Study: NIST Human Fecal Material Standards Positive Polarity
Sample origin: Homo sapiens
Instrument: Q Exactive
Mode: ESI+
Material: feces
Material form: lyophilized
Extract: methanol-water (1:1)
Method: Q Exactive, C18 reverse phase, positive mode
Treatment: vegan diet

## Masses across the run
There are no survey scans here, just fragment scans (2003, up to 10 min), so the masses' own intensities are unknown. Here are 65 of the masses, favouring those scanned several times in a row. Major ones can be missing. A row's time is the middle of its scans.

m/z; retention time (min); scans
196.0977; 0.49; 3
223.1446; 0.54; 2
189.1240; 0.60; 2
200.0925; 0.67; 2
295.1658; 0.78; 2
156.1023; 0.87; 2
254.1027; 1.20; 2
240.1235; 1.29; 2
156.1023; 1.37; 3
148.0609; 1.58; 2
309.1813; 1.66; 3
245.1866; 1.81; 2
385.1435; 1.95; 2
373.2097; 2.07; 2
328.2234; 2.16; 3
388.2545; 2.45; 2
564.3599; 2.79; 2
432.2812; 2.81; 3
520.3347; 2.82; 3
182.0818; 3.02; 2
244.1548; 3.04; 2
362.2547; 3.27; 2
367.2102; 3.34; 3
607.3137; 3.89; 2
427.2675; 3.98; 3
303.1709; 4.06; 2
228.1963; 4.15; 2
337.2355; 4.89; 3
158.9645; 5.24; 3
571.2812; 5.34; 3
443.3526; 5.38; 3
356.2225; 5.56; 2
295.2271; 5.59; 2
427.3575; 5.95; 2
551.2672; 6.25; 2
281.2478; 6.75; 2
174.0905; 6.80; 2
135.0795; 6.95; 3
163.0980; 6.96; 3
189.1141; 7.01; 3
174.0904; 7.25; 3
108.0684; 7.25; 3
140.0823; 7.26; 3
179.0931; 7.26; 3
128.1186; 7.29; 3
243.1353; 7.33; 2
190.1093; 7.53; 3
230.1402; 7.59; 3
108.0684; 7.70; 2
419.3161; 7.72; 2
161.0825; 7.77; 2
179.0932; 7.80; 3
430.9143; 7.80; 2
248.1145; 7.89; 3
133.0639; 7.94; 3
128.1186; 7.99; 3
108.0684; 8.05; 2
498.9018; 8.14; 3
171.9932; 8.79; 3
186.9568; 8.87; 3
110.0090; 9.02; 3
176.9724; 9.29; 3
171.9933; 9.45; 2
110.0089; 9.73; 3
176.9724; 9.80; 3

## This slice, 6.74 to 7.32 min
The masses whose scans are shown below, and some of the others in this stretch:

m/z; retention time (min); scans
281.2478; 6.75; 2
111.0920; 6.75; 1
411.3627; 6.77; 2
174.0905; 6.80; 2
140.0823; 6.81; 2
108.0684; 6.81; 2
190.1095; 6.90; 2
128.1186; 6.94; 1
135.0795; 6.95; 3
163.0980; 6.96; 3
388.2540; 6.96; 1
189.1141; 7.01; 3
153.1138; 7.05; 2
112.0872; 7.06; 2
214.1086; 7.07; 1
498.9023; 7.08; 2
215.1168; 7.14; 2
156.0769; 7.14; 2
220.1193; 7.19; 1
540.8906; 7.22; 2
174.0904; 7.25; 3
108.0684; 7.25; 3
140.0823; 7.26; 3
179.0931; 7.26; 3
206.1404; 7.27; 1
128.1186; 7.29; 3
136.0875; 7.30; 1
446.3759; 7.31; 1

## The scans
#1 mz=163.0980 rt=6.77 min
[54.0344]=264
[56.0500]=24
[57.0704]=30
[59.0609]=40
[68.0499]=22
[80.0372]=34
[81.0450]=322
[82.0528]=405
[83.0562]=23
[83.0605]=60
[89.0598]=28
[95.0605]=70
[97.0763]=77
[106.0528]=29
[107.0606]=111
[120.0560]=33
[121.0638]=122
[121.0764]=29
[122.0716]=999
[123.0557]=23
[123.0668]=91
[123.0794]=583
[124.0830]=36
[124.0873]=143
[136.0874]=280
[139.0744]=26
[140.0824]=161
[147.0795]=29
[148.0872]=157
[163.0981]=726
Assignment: The ion is C8H11N4+. (p = 1.00).
Annotated peaks: 54.0344 = C3H4N+ loss of C5H7N3; 59.0609 = C2H7N2+ loss of C6H4N2; 81.0450 = C4H5N2+ loss of C4H6N2; 83.0605 = C4H7N2+ loss of C4H4N2; 95.0605 = C5H7N2+ loss of C3H4N2; 97.0763 = C5H9N2+ loss of C3H2N2; 107.0606 = C6H7N2+ loss of C2H4N2; 121.0638 = C6H7N3+•; 122.0716 = C6H8N3+ loss of C2H3N; 123.0668 = C5H7N4+ loss of C3H4; 123.0794 = C6H9N3+•; 124.0873 = C6H10N3+ loss of C2HN; 136.0874 = C7H10N3+ loss of HCN; 163.0981 = precursor

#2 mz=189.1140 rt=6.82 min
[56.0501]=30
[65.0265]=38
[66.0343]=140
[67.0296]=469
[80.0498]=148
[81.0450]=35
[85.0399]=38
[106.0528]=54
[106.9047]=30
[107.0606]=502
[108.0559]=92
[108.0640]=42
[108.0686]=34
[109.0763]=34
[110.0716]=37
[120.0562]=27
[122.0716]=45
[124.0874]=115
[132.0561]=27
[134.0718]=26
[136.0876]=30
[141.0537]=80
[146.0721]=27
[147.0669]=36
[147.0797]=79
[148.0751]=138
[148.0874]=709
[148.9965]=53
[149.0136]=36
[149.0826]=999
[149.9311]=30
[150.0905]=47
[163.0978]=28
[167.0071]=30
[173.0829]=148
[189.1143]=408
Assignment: Ion formula probably C10H13N4+. (p = 0.69).
Annotated peaks: 66.0343 = C4H4N+ loss of C6H9N3; 67.0296 = C3H3N2+ loss of C7H10N2; 80.0498 = C5H6N+ loss of C5H7N3; 107.0606 = C6H7N2+ loss of C4H6N2; 108.0559 = C5H6N3+ loss of C5H7N; 122.0716 = C6H8N3+ loss of C4H5N; 124.0874 = C6H10N3+ loss of C4H3N; 148.0751 = C7H8N4+•; 148.0874 = C8H10N3+ loss of C2H3N; 149.0826 = C7H9N4+ loss of C3H4; 173.0829 = C9H9N4+ loss of CH4; 189.1143 = precursor

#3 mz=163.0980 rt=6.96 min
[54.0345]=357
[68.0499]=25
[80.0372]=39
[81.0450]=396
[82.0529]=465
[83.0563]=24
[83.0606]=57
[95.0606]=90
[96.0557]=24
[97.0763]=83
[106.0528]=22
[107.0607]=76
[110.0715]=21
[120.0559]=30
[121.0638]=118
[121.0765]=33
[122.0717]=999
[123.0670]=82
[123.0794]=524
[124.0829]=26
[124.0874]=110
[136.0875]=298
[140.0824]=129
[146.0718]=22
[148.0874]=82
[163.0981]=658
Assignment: The ion is C8H11N4+. (p = 1.00).
Annotated peaks: 54.0345 = C3H4N+ loss of C5H7N3; 81.0450 = C4H5N2+ loss of C4H6N2; 83.0606 = C4H7N2+ loss of C4H4N2; 95.0606 = C5H7N2+ loss of C3H4N2; 97.0763 = C5H9N2+ loss of C3H2N2; 107.0607 = C6H7N2+ loss of C2H4N2; 121.0638 = C6H7N3+•; 122.0717 = C6H8N3+ loss of C2H3N; 123.0670 = C5H7N4+ loss of C3H4; 123.0794 = C6H9N3+•; 124.0874 = C6H10N3+ loss of C2HN; 136.0875 = C7H10N3+ loss of HCN; 163.0981 = precursor

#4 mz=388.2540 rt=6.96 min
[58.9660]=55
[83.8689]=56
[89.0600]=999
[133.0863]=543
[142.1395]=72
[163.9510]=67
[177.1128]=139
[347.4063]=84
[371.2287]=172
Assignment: [M+NH4]+ of C16H34O9, probably Octaethylene glycol, OCCOCCOCCOCCOCCOCCOCCOCCO. (p = 0.88). Class: Organooxygen compounds.
Structure candidates for C16H34O9 [M+NH4]+, most likely first: Octaethylene glycol, OCCOCCOCCOCCOCCOCCOCCOCCO (88%); not listed (12%)
Annotated peaks: 89.0600 = C4H9O2+ (*CCOCCO); 133.0863 = C6H13O3+ (*CCOCCOCCO); 177.1128 = C8H17O4+ (*CCOCCOCCOCCO); 371.2287 = C16H35O9+ loss of NH3

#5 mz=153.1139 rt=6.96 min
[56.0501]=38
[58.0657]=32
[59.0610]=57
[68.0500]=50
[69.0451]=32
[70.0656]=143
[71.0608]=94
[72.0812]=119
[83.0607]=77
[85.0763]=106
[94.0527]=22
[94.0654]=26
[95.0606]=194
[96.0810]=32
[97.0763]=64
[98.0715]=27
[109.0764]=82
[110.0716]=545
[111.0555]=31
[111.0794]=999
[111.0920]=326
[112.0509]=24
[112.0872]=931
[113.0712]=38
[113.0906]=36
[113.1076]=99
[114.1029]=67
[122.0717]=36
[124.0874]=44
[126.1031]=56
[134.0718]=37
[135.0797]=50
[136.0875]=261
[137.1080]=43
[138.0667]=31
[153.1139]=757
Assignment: The ion is C7H13N4+. (p = 1.00).
Annotated peaks: 59.0610 = C2H7N2+ loss of C5H6N2; 68.0500 = C4H6N+ loss of C3H7N3; 70.0656 = C4H8N+ loss of C3H5N3; 71.0608 = C3H7N2+ loss of C4H6N2; 72.0812 = C4H10N+ loss of C3H3N3; 83.0607 = C4H7N2+ loss of C3H6N2; 85.0763 = C4H9N2+ loss of C3H4N2; 95.0606 = C5H7N2+ loss of C2H6N2; 97.0763 = C5H9N2+ loss of C2H4N2; 109.0764 = C6H9N2+ loss of CH4N2; 110.0716 = C5H8N3+ loss of C2H5N; 111.0920 = C6H11N2+ loss of CH2N2; 112.0872 = C5H10N3+ loss of C2H3N; 113.1076 = C6H13N2+ loss of CN2; 114.1029 = C5H12N3+ loss of C2HN; 124.0874 = C6H10N3+ loss of CH3N; 126.1031 = C6H12N3+ loss of HCN; 136.0875 = C7H10N3+ loss of NH3; 153.1139 = precursor

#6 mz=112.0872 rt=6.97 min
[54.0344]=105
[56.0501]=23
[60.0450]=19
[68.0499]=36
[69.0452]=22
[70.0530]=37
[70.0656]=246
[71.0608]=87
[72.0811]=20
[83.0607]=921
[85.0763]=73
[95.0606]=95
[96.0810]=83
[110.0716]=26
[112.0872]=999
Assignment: The ion is C5H10N3+. (p = 1.00).
Annotated peaks: 54.0344 = C3H4N+ loss of C2H6N2; 70.0656 = C4H8N+ loss of CH2N2; 71.0608 = C3H7N2+ loss of C2H3N; 83.0607 = C4H7N2+ loss of CH3N; 85.0763 = C4H9N2+ loss of HCN; 95.0606 = C5H7N2+ loss of NH3; 112.0872 = precursor

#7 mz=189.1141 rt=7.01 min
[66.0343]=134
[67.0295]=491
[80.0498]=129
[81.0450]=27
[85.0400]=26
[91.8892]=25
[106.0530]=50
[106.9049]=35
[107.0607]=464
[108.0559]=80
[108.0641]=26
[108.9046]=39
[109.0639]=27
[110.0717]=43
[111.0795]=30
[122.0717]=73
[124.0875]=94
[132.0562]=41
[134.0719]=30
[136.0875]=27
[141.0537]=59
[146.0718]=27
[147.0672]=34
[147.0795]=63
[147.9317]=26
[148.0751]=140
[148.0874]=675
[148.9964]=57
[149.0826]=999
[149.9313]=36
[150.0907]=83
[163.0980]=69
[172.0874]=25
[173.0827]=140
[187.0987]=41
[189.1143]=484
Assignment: Ion formula probably C10H13N4+. (p = 0.69).
Annotated peaks: 66.0343 = C4H4N+ loss of C6H9N3; 67.0295 = C3H3N2+ loss of C7H10N2; 80.0498 = C5H6N+ loss of C5H7N3; 107.0607 = C6H7N2+ loss of C4H6N2; 108.0559 = C5H6N3+ loss of C5H7N; 110.0717 = C5H8N3+ loss of C5H5N; 122.0717 = C6H8N3+ loss of C4H5N; 124.0875 = C6H10N3+ loss of C4H3N; 132.0562 = C7H6N3+ loss of C3H7N; 148.0751 = C7H8N4+•; 148.0874 = C8H10N3+ loss of C2H3N; 149.0826 = C7H9N4+ loss of C3H4; 163.0980 = C8H11N4+ loss of C2H2; 173.0827 = C9H9N4+ loss of CH4; 189.1143 = precursor

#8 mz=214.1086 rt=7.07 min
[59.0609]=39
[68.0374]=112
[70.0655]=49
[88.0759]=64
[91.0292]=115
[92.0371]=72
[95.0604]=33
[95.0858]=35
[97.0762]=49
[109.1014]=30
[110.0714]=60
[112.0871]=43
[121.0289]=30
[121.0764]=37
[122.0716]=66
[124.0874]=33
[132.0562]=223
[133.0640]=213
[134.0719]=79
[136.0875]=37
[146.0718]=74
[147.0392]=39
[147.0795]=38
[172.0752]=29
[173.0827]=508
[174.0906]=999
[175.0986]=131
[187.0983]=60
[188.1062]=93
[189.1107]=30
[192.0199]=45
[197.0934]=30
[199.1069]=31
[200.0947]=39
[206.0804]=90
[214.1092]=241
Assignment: The ion is C11H12N5+. (p = 0.96).
Annotated peaks: 70.0655 = C4H8N+ loss of C7H4N4; 91.0292 = C5H3N2+ loss of C6H9N3; 97.0762 = C5H9N2+ loss of C6H3N3; 110.0714 = C5H8N3+ loss of C6H4N2; 122.0716 = C6H8N3+ loss of C5H4N2; 132.0562 = C7H6N3+ loss of C4H6N2; 133.0640 = C7H7N3+•; 134.0719 = C7H8N3+ loss of C4H4N2; 146.0718 = C8H8N3+ loss of C3H4N2; 173.0827 = C9H9N4+ loss of C2H3N; 174.0906 = C9H10N4+•; 175.0986 = C9H11N4+ loss of C2HN; 187.0983 = C10H11N4+ loss of HCN; 214.1092 = precursor

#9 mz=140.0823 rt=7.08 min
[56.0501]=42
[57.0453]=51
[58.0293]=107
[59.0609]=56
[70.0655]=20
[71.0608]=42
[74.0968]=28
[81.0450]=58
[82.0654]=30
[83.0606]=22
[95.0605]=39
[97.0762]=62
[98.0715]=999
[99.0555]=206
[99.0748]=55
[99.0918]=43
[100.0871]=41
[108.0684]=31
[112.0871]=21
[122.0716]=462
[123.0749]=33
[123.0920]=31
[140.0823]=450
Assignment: Likely formula C6H9N3O ([M+H]+, ion C6H10N3O+). (p = 0.95). Class: Organonitrogen compounds.
Annotated peaks: 56.0501 = C3H6N+ loss of C3H4N2O; 57.0453 = C2H5N2+ loss of C4H5NO; 58.0293 = C2H4NO+ loss of C4H6N2; 59.0609 = C2H7N2+ loss of C4H3NO; 71.0608 = C3H7N2+ loss of C3H3NO; 81.0450 = C4H5N2+ loss of C2H5NO; 97.0762 = C5H9N2+ loss of HNCO; 98.0715 = C4H8N3+ loss of C2H2O; 99.0555 = C4H7N2O+ loss of C2H3N; 122.0716 = C6H8N3+ loss of H2O; 140.0823 = precursor

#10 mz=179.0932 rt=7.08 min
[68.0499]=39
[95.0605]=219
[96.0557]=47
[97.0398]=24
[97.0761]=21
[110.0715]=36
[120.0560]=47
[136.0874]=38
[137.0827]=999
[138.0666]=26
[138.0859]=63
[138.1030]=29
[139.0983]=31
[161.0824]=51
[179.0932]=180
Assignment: The ion is C8H11N4O+. (p = 0.96).
Annotated peaks: 95.0605 = C5H7N2+ loss of C3H4N2O; 96.0557 = C4H6N3+ loss of C4H5NO; 120.0560 = C6H6N3+ loss of C2H5NO; 137.0827 = C6H9N4+ loss of C2H2O; 161.0824 = C8H9N4+ loss of H2O; 179.0932 = precursor

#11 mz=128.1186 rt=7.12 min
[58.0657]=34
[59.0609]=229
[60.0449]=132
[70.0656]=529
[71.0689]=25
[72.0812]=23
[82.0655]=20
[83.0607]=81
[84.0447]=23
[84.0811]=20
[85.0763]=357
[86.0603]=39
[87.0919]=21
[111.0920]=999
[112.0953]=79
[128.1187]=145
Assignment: The ion is C6H14N3+. (p = 1.00).
Structure candidates for C6H13N3 [M+H]+, most likely first: 2-(2-methyl-4,5-dihydroimidazol-1-yl)ethanamine, CC1=NCCN1CCN (10%); not listed (90%)
Annotated peaks: 59.0609 = C2H7N2+ loss of C4H7N; 70.0656 = C4H8N+ loss of C2H6N2; 83.0607 = C4H7N2+ loss of C2H7N; 85.0763 = C4H9N2+ loss of C2H5N; 111.0920 = C6H11N2+ loss of NH3; 128.1187 = precursor

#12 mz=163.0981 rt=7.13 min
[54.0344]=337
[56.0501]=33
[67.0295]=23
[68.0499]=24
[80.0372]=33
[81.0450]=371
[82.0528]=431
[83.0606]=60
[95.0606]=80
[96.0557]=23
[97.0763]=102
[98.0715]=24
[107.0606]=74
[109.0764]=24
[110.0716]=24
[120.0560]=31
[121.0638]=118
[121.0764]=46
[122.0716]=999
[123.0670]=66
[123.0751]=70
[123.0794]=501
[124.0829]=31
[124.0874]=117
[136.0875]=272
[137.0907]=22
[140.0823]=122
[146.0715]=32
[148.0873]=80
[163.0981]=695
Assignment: The ion is C8H11N4+. (p = 1.00).
Annotated peaks: 54.0344 = C3H4N+ loss of C5H7N3; 81.0450 = C4H5N2+ loss of C4H6N2; 83.0606 = C4H7N2+ loss of C4H4N2; 95.0606 = C5H7N2+ loss of C3H4N2; 97.0763 = C5H9N2+ loss of C3H2N2; 107.0606 = C6H7N2+ loss of C2H4N2; 121.0638 = C6H7N3+•; 121.0764 = C7H9N2+ loss of CH2N2; 122.0716 = C6H8N3+ loss of C2H3N; 123.0670 = C5H7N4+ loss of C3H4; 123.0794 = C6H9N3+•; 124.0874 = C6H10N3+ loss of C2HN; 136.0875 = C7H10N3+ loss of HCN; 163.0981 = precursor

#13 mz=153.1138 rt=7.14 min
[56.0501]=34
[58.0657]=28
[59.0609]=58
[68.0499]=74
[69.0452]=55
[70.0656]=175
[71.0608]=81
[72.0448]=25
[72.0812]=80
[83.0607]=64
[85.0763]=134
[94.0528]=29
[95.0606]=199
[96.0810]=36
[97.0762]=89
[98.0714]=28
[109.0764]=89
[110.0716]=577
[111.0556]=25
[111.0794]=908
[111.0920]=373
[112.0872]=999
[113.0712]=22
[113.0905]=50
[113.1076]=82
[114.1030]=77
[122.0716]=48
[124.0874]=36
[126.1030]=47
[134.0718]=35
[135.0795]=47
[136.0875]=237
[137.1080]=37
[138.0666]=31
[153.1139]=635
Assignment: The ion is C7H13N4+. (p = 0.98).
Annotated peaks: 59.0609 = C2H7N2+ loss of C5H6N2; 68.0499 = C4H6N+ loss of C3H7N3; 69.0452 = C3H5N2+ loss of C4H8N2; 70.0656 = C4H8N+ loss of C3H5N3; 71.0608 = C3H7N2+ loss of C4H6N2; 72.0812 = C4H10N+ loss of C3H3N3; 83.0607 = C4H7N2+ loss of C3H6N2; 85.0763 = C4H9N2+ loss of C3H4N2; 95.0606 = C5H7N2+ loss of C2H6N2; 97.0762 = C5H9N2+ loss of C2H4N2; 109.0764 = C6H9N2+ loss of CH4N2; 110.0716 = C5H8N3+ loss of C2H5N; 111.0920 = C6H11N2+ loss of CH2N2; 112.0872 = C5H10N3+ loss of C2H3N; 113.1076 = C6H13N2+ loss of CN2; 114.1030 = C5H12N3+ loss of C2HN; 122.0716 = C6H8N3+ loss of CH5N; 126.1030 = C6H12N3+ loss of HCN; 136.0875 = C7H10N3+ loss of NH3; 153.1139 = precursor

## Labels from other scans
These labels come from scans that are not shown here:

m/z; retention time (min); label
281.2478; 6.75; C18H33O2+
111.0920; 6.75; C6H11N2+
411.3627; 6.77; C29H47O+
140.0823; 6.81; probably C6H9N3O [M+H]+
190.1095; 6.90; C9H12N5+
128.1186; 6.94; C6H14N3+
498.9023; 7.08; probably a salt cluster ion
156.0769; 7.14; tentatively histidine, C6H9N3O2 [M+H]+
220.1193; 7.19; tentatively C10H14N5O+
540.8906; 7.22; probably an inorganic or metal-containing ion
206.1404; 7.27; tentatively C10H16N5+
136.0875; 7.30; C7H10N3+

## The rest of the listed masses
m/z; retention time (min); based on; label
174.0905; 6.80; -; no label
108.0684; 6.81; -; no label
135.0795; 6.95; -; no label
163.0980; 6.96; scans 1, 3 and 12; C8H11N4+
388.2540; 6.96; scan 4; likely Octaethylene glycol, C16H34O9 [M+NH4]+, usually a lab contaminant
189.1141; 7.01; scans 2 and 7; tentatively C10H13N4+
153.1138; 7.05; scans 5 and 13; C7H13N4+
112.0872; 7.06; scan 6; C5H10N3+
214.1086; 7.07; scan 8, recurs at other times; C11H12N5+ (perhaps background, or a peak's tail)
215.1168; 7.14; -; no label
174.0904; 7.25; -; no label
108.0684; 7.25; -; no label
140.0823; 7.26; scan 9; probably C6H9N3O [M+H]+
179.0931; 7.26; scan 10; C8H11N4O+
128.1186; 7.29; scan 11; C6H14N3+
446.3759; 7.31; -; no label